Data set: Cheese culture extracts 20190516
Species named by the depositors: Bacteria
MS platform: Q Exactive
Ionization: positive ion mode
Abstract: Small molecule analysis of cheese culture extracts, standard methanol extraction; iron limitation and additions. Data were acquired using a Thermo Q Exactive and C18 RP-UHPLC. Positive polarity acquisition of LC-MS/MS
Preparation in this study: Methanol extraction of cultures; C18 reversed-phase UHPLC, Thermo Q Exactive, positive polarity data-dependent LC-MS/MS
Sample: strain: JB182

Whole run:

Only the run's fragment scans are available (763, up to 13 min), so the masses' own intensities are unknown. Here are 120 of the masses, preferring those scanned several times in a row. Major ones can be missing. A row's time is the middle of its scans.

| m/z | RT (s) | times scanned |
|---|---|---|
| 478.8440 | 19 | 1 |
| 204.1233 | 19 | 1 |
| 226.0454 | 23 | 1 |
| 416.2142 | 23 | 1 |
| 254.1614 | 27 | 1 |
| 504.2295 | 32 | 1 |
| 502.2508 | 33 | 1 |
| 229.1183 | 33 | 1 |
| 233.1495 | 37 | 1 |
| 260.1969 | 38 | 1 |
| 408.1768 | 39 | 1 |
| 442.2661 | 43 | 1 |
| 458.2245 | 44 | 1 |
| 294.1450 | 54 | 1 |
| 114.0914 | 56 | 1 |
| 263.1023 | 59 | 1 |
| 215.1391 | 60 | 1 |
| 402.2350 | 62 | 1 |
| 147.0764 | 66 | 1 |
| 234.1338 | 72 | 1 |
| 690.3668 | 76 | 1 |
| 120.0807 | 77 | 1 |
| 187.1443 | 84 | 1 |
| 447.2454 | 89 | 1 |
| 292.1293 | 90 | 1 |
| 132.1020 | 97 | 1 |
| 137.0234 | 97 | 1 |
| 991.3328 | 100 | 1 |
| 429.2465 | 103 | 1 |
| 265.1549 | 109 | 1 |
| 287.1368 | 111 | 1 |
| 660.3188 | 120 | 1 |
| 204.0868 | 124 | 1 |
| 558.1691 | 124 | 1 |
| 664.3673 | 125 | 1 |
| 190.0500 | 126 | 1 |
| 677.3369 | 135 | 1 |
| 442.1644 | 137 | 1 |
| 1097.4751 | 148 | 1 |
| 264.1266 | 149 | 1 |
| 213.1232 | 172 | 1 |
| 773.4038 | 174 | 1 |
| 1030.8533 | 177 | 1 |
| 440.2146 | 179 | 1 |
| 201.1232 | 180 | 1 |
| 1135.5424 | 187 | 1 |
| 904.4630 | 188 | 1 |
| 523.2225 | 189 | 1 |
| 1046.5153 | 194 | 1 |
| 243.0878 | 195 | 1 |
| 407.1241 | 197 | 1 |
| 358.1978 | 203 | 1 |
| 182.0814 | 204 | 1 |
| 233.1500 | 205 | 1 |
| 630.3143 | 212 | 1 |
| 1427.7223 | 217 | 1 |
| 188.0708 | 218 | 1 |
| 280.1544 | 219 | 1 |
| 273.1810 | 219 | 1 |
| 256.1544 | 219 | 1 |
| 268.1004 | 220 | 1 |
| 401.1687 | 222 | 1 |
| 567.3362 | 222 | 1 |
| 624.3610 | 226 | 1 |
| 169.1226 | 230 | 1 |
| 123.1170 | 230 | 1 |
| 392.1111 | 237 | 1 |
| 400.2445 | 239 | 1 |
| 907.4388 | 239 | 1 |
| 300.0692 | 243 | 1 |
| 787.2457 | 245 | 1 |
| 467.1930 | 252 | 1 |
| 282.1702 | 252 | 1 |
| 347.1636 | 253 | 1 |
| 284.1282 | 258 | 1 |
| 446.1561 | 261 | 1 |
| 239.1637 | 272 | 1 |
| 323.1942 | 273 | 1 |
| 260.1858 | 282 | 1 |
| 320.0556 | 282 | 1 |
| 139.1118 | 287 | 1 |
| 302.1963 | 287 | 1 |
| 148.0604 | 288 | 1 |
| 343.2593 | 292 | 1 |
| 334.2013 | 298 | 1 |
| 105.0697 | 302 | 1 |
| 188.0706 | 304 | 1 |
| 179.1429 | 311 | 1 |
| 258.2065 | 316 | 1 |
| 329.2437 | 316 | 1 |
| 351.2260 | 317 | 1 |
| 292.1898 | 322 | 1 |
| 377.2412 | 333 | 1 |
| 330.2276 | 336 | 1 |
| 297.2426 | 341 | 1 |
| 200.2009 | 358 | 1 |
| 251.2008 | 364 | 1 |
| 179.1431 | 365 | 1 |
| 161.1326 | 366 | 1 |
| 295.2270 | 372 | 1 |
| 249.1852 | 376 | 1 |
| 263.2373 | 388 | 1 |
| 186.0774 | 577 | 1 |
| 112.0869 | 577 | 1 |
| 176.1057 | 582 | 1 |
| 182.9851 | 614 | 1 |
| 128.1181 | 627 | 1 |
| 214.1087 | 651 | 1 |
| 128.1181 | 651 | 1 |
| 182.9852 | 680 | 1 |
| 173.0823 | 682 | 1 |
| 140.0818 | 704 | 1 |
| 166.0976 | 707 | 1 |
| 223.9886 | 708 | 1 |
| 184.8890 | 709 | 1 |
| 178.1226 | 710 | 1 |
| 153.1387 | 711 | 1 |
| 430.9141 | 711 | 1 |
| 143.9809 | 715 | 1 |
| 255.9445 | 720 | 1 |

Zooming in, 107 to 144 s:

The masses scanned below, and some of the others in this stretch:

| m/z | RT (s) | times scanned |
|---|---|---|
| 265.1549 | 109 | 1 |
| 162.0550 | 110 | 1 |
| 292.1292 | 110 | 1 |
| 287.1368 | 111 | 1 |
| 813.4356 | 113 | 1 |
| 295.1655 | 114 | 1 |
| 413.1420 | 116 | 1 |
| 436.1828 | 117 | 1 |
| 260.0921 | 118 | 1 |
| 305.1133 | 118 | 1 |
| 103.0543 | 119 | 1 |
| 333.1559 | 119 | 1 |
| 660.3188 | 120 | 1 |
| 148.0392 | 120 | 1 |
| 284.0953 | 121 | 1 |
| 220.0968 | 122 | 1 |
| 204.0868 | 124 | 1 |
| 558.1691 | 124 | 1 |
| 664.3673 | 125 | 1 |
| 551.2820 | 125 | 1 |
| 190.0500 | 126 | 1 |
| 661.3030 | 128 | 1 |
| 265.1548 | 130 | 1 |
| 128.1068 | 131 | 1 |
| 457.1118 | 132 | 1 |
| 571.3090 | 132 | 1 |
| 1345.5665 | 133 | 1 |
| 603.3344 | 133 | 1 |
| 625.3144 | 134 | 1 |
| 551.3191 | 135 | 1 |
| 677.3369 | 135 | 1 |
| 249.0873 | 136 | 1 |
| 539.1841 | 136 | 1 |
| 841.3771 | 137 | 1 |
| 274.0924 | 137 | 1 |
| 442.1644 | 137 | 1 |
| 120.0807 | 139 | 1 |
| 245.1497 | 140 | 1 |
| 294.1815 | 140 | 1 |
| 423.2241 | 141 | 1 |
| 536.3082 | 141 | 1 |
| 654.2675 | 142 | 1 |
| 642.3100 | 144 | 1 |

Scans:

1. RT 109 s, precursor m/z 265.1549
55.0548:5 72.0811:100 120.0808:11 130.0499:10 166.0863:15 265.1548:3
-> Likely Valylphenylalanine, CC(C)C(N)C(=O)NC(Cc1ccccc1)C(=O)O or a close isomer (C14H20N2O3, [M+H]+). Estimated probability 0.72. Class: Carboxylic acids and derivatives.
Assigned peaks:
- 55.0548: C4H7+
- 72.0811: C4H10N+
- 120.0808: C8H10N+
- 130.0499: C5H8NO3+
- 166.0863: C9H12NO2+
- 265.1548: C14H21N2O3+ precursor

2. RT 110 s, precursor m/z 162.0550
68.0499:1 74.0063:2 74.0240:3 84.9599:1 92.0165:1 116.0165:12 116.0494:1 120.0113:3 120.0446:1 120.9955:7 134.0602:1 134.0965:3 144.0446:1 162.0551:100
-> Tentative composition C9H8NO2+.

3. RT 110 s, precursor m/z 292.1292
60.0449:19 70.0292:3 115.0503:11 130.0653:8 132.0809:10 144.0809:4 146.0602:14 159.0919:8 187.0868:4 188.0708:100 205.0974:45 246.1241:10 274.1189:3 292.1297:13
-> Likely NC(CO)C(=O)NC(Cc1c[nH]c2ccccc12)C(=O)O or a close isomer (C14H17N3O4, [M+H]+). Estimated probability 0.74.
Assigned peaks:
- 60.0449: C2H6NO+
- 115.0503: C4H7N2O2+
- 130.0653: C9H8N+
- 132.0809: C9H10N+
- 146.0602: C9H8NO+
- 159.0919: C10H11N2+
- 188.0708: C11H10NO2+
- 205.0974: C11H13N2O2+
- 246.1241: C13H16N3O2+
- 292.1297: C14H18N3O4+ precursor

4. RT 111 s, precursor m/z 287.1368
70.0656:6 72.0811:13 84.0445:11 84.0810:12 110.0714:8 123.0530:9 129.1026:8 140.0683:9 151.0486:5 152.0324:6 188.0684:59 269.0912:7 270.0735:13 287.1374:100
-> Elutes with scan 1, and together they fit one molecule, C14H20N2O3, as [M+H]+ there and [M+Na]+ here. [M+Na]+ of C14H20N2O3; a weak lead is Valylphenylalanine, CC(C)C(N)C(=O)NC(Cc1ccccc1)C(=O)O or something close to it. Estimated probability 0.68. Class: Carboxylic acids and derivatives. Another ion of the same compound would help confirm this.
Assigned peaks:
- 70.0656: C4H8N+
- 72.0811: C4H10N+
- 84.0445: C4H6NO+
- 84.0810: C5H10N+
- 123.0530: C4H8N2NaO+
- 129.1026: C6H13N2O+
- 140.0683: C5H11NNaO2+
- 151.0486: C5H8N2NaO2+
- 152.0324: C5H7NNaO3+
- 188.0684: C9H11NNaO2+
- 287.1374: C14H20N2NaO3+ precursor

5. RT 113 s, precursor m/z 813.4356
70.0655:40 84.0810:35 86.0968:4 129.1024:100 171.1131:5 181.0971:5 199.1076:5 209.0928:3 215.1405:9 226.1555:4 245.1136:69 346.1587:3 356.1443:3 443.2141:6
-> Low-mass fragments fit 171.1131 C8H15N2O2+, 129.1024 C6H13N2O+, 84.0810 C5H10N+, 70.0655 C4H8N+. Often a marker: 84.0810 (lysine or pipecolate immonium), 70.0655 (proline immonium); isomers are possible.

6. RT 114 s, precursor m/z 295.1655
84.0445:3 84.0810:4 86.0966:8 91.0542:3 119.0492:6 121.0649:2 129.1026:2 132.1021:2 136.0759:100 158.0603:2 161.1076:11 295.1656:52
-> [M+H]+, C15H22N2O4, CC(C)CC(NC(=O)C(N)Cc1ccc(O)cc1)C(=O)O, H-Tyr-Leu-OH [level 2] Alternative with the same formula: H-Tyr-Ile-OH (CCC(C)C(NC(=O)C(N)Cc1ccc(O)cc1)C(=O)O). Class: Organic acids and derivatives > Carboxylic acids and derivatives.
Assigned peaks:
- 84.0445: C4H6NO+
- 84.0810: C5H10N+
- 86.0966: C5H12N+
- 91.0542: C7H7+
- 119.0492: C8H7O+
- 121.0649: C8H9O+
- 129.1026: C6H13N2O+
- 132.1021: C6H14NO2+
- 136.0759: C8H10NO+
- 295.1656: C15H23N2O4+ precursor

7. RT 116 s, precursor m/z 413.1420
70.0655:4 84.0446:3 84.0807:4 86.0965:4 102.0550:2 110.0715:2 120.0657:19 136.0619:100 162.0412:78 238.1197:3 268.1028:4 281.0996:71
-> [M+H]+ of N6-Threonylcarbamoyladenosine (C15H20N6O8); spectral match. CC(O)C(NC(=O)Nc1ncnc2c1ncn2C1OC(CO)C(O)C1O)C(=O)O.
Assigned peaks:
- 102.0550: C4H8NO2+
- 120.0657: C4H10NO3+
- 136.0619: C5H6N5+ protonated adenine
- 162.0412: C6H4N5O+
- 281.0996: C10H13N6O4+

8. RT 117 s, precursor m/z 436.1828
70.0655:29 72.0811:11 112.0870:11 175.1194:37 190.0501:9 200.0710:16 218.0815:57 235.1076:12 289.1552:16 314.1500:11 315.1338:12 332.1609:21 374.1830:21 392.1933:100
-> Likely formula C19H25N5O7 ([M+H]+, ion C19H26N5O7+). Estimated probability 0.70.
Assigned peaks:
- 70.0655: C4H8N+
- 72.0811: C4H10N+
- 112.0870: C5H10N3+
- 175.1194: C6H15N4O2+
- 190.0501: C10H8NO3+
- 200.0710: C12H10NO2+
- 218.0815: C12H12NO3+
- 235.1076: C12H15N2O3+
- 289.1552: C16H21N2O3+
- 314.1500: C17H20N3O3+
- 315.1338: C17H19N2O4+
- 332.1609: C17H22N3O4+
- 374.1830: C18H24N5O4+
- 392.1933: C18H26N5O5+

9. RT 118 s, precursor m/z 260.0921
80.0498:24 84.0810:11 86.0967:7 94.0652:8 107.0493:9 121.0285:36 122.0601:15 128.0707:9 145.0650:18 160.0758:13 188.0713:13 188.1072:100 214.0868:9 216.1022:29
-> Composition C14H14NO4+; not identified further. Estimated probability 0.96.
Assigned peaks:
- 80.0498: C5H6N+
- 94.0652: C6H8N+
- 107.0493: C7H7O+
- 121.0285: C7H5O2+
- 122.0601: C7H8NO+
- 128.0707: C6H10NO2+
- 145.0650: C10H9O+
- 160.0758: C10H10NO+
- 188.0713: C11H10NO2+
- 188.1072: C12H14NO+
- 214.0868: C13H12NO2+
- 216.1022: C13H14NO2+

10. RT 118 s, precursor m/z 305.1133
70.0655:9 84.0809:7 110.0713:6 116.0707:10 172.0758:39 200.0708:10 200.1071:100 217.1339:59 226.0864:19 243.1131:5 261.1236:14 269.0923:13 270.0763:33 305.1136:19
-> Composition C15H17N2O5+; not identified further. Estimated probability 0.93.
Assigned peaks:
- 70.0655: C4H8N+
- 84.0809: C5H10N+
- 116.0707: C5H10NO2+
- 172.0758: C11H10NO+
- 200.0708: C12H10NO2+
- 200.1071: C13H14NO+
- 217.1339: C13H17N2O+
- 226.0864: C14H12NO2+
- 243.1131: C14H15N2O2+
- 261.1236: C14H17N2O3+
- 269.0923: C15H13N2O3+
- 270.0763: C15H12NO4+
- 305.1136: C15H17N2O5+ precursor

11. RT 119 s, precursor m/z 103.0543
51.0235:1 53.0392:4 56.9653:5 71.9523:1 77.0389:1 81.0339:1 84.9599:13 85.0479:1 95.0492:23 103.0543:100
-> Tentative composition C8H7+. Another ion of the same compound would help confirm this.

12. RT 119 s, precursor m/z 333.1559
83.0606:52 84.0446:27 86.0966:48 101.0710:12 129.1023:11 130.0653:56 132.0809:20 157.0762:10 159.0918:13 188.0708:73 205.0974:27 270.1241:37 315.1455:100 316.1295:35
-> [M+H]+ of C16H20N4O4; a weak lead is Glutaminyl-tryptophan, NC(=O)CCC(N)C(=O)NC(Cc1c[nH]c2ccccc12)C(=O)O or something close to it. Estimated probability 0.65. Class: Carboxylic acids and derivatives.
Assigned peaks:
- 83.0606: C4H7N2+
- 84.0446: C4H6NO+
- 86.0966: C5H12N+
- 101.0710: C4H9N2O+
- 129.1023: C6H13N2O+
- 130.0653: C9H8N+
- 132.0809: C9H10N+
- 157.0762: C10H9N2+
- 159.0918: C10H11N2+
- 188.0708: C11H10NO2+
- 205.0974: C11H13N2O2+
- 270.1241: C15H16N3O2+
- 315.1455: C16H19N4O3+
- 316.1295: C16H18N3O4+

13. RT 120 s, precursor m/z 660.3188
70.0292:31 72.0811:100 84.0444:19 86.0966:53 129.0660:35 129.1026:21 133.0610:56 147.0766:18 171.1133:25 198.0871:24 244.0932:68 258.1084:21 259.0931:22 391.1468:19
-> Likely formula C27H45N7O12 ([M+H]+, ion C27H46N7O12+). Estimated probability 0.95.
Assigned peaks:
- 70.0292: C3H4NO+
- 72.0811: C4H10N+
- 84.0444: C4H6NO+
- 86.0966: C5H12N+
- 129.0660: C5H9N2O2+
- 129.1026: C6H13N2O+
- 133.0610: C4H9N2O3+
- 147.0766: C5H11N2O3+
- 171.1133: C8H15N2O2+
- 198.0871: C8H12N3O3+
- 244.0932: C9H14N3O5+
- 258.1084: C10H16N3O5+
- 391.1468: C14H23N4O9+

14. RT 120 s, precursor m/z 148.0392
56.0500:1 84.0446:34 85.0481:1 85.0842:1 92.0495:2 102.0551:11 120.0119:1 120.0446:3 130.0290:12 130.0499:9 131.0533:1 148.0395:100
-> Tentative composition C8H6NO2+.

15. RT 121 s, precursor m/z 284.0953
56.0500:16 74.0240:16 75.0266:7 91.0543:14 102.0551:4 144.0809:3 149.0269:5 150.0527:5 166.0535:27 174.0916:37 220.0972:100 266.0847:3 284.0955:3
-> Likely formula C13H17NO4S ([M+H]+, ion C13H18NO4S+). Estimated probability 0.99.
Assigned peaks:
- 56.0500: C3H6N+
- 74.0240: C2H4NO2+
- 91.0543: C7H7+
- 102.0551: C4H8NO2+
- 149.0269: C5H9O3S+
- 166.0535: C5H12NO3S+
- 174.0916: C11H12NO+
- 220.0972: C12H14NO3+
- 284.0955: C13H18NO4S+ precursor
Chance of each structure for C13H17NO4S [M+H]+:
- 4-methylsulfinyl-2-[(2-phenylacetyl)amino]butanoic acid, CS(=O)CCC(NC(=O)Cc1ccccc1)C(=O)O (in silico): 22%
- other: 78%

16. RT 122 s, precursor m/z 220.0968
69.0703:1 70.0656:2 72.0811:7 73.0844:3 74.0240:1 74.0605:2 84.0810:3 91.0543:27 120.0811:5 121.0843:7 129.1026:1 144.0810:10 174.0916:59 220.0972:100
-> Composition C12H14NO3+; not identified further. Estimated probability 1.00.
Assigned peaks:
- 70.0656: C4H8N+
- 72.0811: C4H10N+
- 84.0810: C5H10N+
- 91.0543: C7H7+
- 120.0811: C8H10N+
- 144.0810: C10H10N+
- 174.0916: C11H12NO+
- 220.0972: C12H14NO3+ precursor

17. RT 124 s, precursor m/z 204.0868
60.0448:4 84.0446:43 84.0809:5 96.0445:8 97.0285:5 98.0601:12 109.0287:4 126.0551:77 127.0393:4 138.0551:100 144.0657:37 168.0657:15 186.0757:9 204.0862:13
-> [M+H-H2O]+ of N-acetylglucosamine (C8H15NO6); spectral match. CC(O)=NC1C(O)OC(CO)C(O)C1O The isomer N-Acetyl-D-Mannosamine (CC(=O)NC(C=O)C(O)C(O)C(O)CO) fits about as well.
Assigned peaks:
- 60.0448: C2H6NO+
- 84.0446: C4H6NO+
- 96.0445: C5H6NO+
- 97.0285: C5H5O2+
- 98.0601: C5H8NO+
- 109.0287: C6H5O2+
- 126.0551: C6H8NO2+
- 127.0393: C6H7O3+
- 138.0551: C7H8NO2+
- 144.0657: C6H10NO3+
- 168.0657: C8H10NO3+
- 186.0757: C8H12NO4+
- 204.0862: C8H14NO5+ precursor

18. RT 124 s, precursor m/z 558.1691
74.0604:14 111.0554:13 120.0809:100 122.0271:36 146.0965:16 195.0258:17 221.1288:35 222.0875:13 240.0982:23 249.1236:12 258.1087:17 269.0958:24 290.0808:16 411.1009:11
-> Likely formula C22H31N5O8S2 ([M+H]+, ion C22H32N5O8S2+). Estimated probability 0.78.
Assigned peaks:
- 74.0604: C3H8NO+
- 111.0554: C5H7N2O+
- 120.0809: C8H10N+
- 122.0271: C3H8NO2S+
- 146.0965: C10H12N+
- 221.1288: C12H17N2O2+
- 222.0875: C10H12N3O3+
- 240.0982: C10H14N3O4+
- 249.1236: C13H17N2O3+
Chance of each structure for C22H31N5O8S2 [M+H]+:
- CC(O)C1NC(=O)C(CO)NC(=O)C(N)CSSCC(C(=O)O)NC(=O)C(Cc2ccccc2)NC1=O (in silico): 10%
- other: 90%

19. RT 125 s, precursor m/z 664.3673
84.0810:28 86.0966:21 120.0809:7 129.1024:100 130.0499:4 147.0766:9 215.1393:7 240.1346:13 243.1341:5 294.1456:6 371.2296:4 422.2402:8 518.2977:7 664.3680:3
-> [M+H]+ of C31H49N7O9; a weak lead is CCC(C)C(N)C(=O)NC(CCC(=O)O)C(=O)NC(CCCCN)C(=O)NC(Cc1ccccc1)C(=O)NC(CCC(N)=O)C(=O)O or something close to it. Estimated probability 0.52.
Assigned peaks:
- 84.0810: C5H10N+
- 86.0966: C5H12N+
- 120.0809: C8H10N+
- 129.1024: C6H13N2O+
- 147.0766: C5H11N2O3+
- 215.1393: C10H19N2O3+
- 240.1346: C11H18N3O3+
- 243.1341: C11H19N2O4+
- 518.2977: C26H40N5O6+
- 664.3680: C31H50N7O9+ precursor
Chance of each structure for C31H49N7O9 [M+H]+:
- CCC(C)C(N)C(=O)NC(CCC(=O)O)C(=O)NC(CCCCN)C(=O)NC(Cc1ccccc1)C(=O)NC(CCC(N)=O)C(=O)O: 38%
- other: 62%

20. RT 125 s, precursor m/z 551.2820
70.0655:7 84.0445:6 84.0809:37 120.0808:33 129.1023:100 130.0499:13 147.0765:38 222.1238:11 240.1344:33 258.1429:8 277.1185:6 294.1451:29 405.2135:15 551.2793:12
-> Likely formula C25H38N6O8 ([M+H]+, ion C25H39N6O8+). Estimated probability 1.00. Class: Polypeptides.
Assigned peaks:
- 70.0655: C4H8N+
- 84.0445: C4H6NO+
- 84.0809: C5H10N+
- 120.0808: C8H10N+
- 129.1023: C6H13N2O+
- 130.0499: C5H8NO3+
- 147.0765: C5H11N2O3+
- 222.1238: C11H16N3O2+
- 240.1344: C11H18N3O3+
- 277.1185: C14H17N2O4+
- 294.1451: C14H20N3O4+
- 405.2135: C20H29N4O5+
- 551.2793: C25H39N6O8+ precursor
Chance of each structure for C25H38N6O8 [M+H]+:
- NCCCCC(NC(=O)C(N)CCC(=O)O)C(=O)NC(Cc1ccccc1)C(=O)NC(CCC(N)=O)C(=O)O (in silico): 21%
- other: 79%

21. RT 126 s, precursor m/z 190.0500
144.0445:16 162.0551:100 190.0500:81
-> Likely formula C10H7NO3 ([M+H]+, ion C10H8NO3+). Estimated probability 0.98.
Assigned peaks:
- 144.0445: C9H6NO+
- 162.0551: C9H8NO2+
- 190.0500: C10H8NO3+ precursor
Chance of each structure for C10H7NO3 [M+H]+:
- Kynurenic acid, O=C(O)c1cc(=O)c2ccccc2[nH]1: 27%
- 8-hydroxy-2-quinolinecarboxylic acid, O=C(O)c1ccc2cccc(O)c2n1: 5%
- (7-hydroxyquinolin-2-yl) formate, O=COc1ccc2ccc(O)cc2n1: 4%
- other: 64%

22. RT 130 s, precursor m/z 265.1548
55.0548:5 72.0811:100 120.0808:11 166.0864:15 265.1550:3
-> Likely Valylphenylalanine, CC(C)C(N)C(=O)NC(Cc1ccccc1)C(=O)O or a close isomer (C14H20N2O3, [M+H]+). Estimated probability 0.77. Class: Carboxylic acids and derivatives.
Assigned peaks:
- 55.0548: C4H7+
- 72.0811: C4H10N+
- 120.0808: C8H10N+
- 166.0864: C9H12NO2+
- 265.1550: C14H21N2O3+ precursor

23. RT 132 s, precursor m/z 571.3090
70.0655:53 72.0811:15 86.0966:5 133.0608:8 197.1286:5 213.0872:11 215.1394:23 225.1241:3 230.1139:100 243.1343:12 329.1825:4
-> Low-mass fragments fit 86.0966 C5H12N+, 72.0811 C4H10N+, 70.0655 C4H8N+. Often a marker: 70.0655 (proline immonium); isomers are possible.

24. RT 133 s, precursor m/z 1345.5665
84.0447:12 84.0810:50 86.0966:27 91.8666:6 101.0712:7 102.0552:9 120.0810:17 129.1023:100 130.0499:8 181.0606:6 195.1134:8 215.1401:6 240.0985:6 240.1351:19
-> Low-mass fragments fit 130.0499 C5H8NO3+, 129.1023 C6H13N2O+, 120.0810 C8H10N+, 102.0552 C4H8NO2+, 101.0712 C4H9N2O+, 86.0966 C5H12N+, 84.0810 C5H10N+, 84.0447 C4H6NO+. Often a marker: 120.0810 (phenylalanine immonium), 86.0966 (leucine or isoleucine immonium), 84.0810 (lysine or pipecolate immonium); isomers are possible.

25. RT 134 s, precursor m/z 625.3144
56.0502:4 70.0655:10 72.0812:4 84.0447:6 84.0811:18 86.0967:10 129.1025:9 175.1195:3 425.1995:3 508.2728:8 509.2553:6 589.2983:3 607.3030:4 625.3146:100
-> Likely formula C26H46N6O10 ([M+Na]+, ion C26H46N6NaO10+). Another ion of the same compound would help confirm this. Estimated probability 0.76.
Assigned peaks:
- 56.0502: C3H6N+
- 70.0655: C4H8N+
- 72.0812: C4H10N+
- 84.0447: C4H6NO+
- 84.0811: C5H10N+
- 86.0967: C5H12N+
- 129.1025: C6H13N2O+
- 175.1195: C6H15N4O2+
- 425.1995: C14H29N6O9+
- 509.2553: C17H38N6NaO10+
- 625.3146: C26H46N6NaO10+ precursor

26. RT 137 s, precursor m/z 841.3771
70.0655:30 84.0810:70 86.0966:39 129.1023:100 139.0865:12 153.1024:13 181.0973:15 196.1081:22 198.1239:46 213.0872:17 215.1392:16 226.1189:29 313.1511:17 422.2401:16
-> Low-mass fragments fit 153.1024 C8H13N2O+, 139.0865 C7H11N2O+, 129.1023 C6H13N2O+, 86.0966 C5H12N+, 84.0810 C5H10N+, 70.0655 C4H8N+. Often a marker: 86.0966 (leucine or isoleucine immonium), 84.0810 (lysine or pipecolate immonium), 70.0655 (proline immonium); isomers are possible.

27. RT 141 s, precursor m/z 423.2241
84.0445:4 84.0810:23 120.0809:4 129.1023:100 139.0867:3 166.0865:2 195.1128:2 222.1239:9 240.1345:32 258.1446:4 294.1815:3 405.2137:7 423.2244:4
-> Likely Glu-Lys-Phe, NCCCCC(NC(=O)C(N)CCC(=O)O)C(=O)NC(Cc1ccccc1)C(=O)O or a close isomer (C20H30N4O6, [M+H]+). Estimated probability 0.75.
Assigned peaks:
- 84.0810: C5H10N+
- 129.1023: C6H13N2O+
- 222.1239: C11H16N3O2+
- 240.1345: C11H18N3O3+
- 405.2137: C20H29N4O5+
- 423.2244: C20H31N4O6+ precursor

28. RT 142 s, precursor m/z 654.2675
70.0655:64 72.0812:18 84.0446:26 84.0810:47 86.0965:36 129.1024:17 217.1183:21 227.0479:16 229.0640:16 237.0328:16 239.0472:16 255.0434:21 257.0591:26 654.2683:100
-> Low-mass fragments fit 129.1024 C6H13N2O+, 86.0965 C5H12N+, 84.0810 C5H10N+, 84.0446 C4H6NO+, 72.0812 C4H10N+, 70.0655 C4H8N+. Often a marker: 86.0965 (leucine or isoleucine immonium), 84.0810 (lysine or pipecolate immonium), 84.0446 (glutamate or glutamine fragment); isomers are possible.

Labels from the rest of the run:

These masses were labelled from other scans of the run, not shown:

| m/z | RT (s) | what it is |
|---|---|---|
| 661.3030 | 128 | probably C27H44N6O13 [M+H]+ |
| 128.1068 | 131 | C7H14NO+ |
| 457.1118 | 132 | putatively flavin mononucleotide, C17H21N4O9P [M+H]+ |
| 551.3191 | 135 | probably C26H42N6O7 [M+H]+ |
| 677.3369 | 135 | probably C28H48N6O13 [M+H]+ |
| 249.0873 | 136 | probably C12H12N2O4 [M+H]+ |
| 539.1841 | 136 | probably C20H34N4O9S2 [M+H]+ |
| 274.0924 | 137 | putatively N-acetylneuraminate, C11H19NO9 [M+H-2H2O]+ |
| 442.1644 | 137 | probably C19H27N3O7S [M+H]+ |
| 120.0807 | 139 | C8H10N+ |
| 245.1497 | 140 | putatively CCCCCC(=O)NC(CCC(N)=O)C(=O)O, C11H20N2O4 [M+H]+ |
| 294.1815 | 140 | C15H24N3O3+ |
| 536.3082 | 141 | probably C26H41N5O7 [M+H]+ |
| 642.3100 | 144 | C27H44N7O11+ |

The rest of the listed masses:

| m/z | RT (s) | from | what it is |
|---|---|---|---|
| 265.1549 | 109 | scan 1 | likely Valylphenylalanine or an isomer, C14H20N2O3 [M+H]+ |
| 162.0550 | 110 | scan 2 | tentatively C9H8NO2+ |
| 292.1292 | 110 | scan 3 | likely NC(CO)C(=O)NC(Cc1c[nH]c2ccccc12)C(=O)O or an isomer, C14H17N3O4 [M+H]+ |
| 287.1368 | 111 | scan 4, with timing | probably [M+Na]+ of the molecule that gives 265.1549 (likely Valylphenylalanine or an isomer) |
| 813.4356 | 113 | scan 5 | no label |
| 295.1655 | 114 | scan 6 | putatively H-Tyr-Leu-OH or an isomer, C15H22N2O4 [M+H]+ |
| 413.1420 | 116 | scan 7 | putatively N6-Threonylcarbamoyladenosine, C15H20N6O8 [M+H]+ |
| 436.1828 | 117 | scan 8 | probably C19H25N5O7 [M+H]+ |
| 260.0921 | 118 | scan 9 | C14H14NO4+ |
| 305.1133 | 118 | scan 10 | C15H17N2O5+ |
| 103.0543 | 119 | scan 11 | tentatively C8H7+ |
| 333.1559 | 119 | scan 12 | tentatively Glutaminyl-tryptophan or an isomer, C16H20N4O4 [M+H]+ |
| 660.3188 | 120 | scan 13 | probably C27H45N7O12 [M+H]+ |
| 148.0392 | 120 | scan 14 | tentatively C8H6NO2+ |
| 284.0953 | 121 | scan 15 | probably C13H17NO4S [M+H]+ |
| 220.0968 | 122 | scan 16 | C12H14NO3+ |
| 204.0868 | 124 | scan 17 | putatively N-acetylglucosamine or an isomer, C8H15NO6 [M+H-H2O]+ |
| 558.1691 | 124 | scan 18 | probably C22H31N5O8S2 [M+H]+ |
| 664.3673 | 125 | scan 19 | tentatively CCC(C)C(N)C(=O)NC(CCC(=O)O)C(=O)NC(CCCCN)C(=O)NC(Cc1ccccc1)C(=O)NC(CCC(N)=O)C(=O)O or an isomer, C31H49N7O9 [M+H]+ |
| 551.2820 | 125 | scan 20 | probably C25H38N6O8 [M+H]+ |
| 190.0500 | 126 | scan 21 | probably C10H7NO3 [M+H]+ |
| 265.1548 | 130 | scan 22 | likely Valylphenylalanine or an isomer, C14H20N2O3 [M+H]+ |
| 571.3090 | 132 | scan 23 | no label |
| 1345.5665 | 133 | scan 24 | no label |
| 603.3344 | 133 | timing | probably [M+H]+ of the molecule that gives 625.3144 (C26H46N6O10) |
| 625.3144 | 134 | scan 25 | probably C26H46N6O10 [M+Na]+ |
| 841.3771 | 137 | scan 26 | no label |
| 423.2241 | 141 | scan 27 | likely Glu-Lys-Phe or an isomer, C20H30N4O6 [M+H]+ |
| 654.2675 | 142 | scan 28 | no label |

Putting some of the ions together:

- At 109 s, 2 masses probably come from one molecule, likely Valylphenylalanine or an isomer (C14H20N2O3): 265.1549 [M+H]+ and 287.1368 [M+Na]+.
- At 134 s, 2 masses probably come from one molecule, C26H46N6O10: 625.3144 [M+Na]+ and 603.3344 [M+H]+.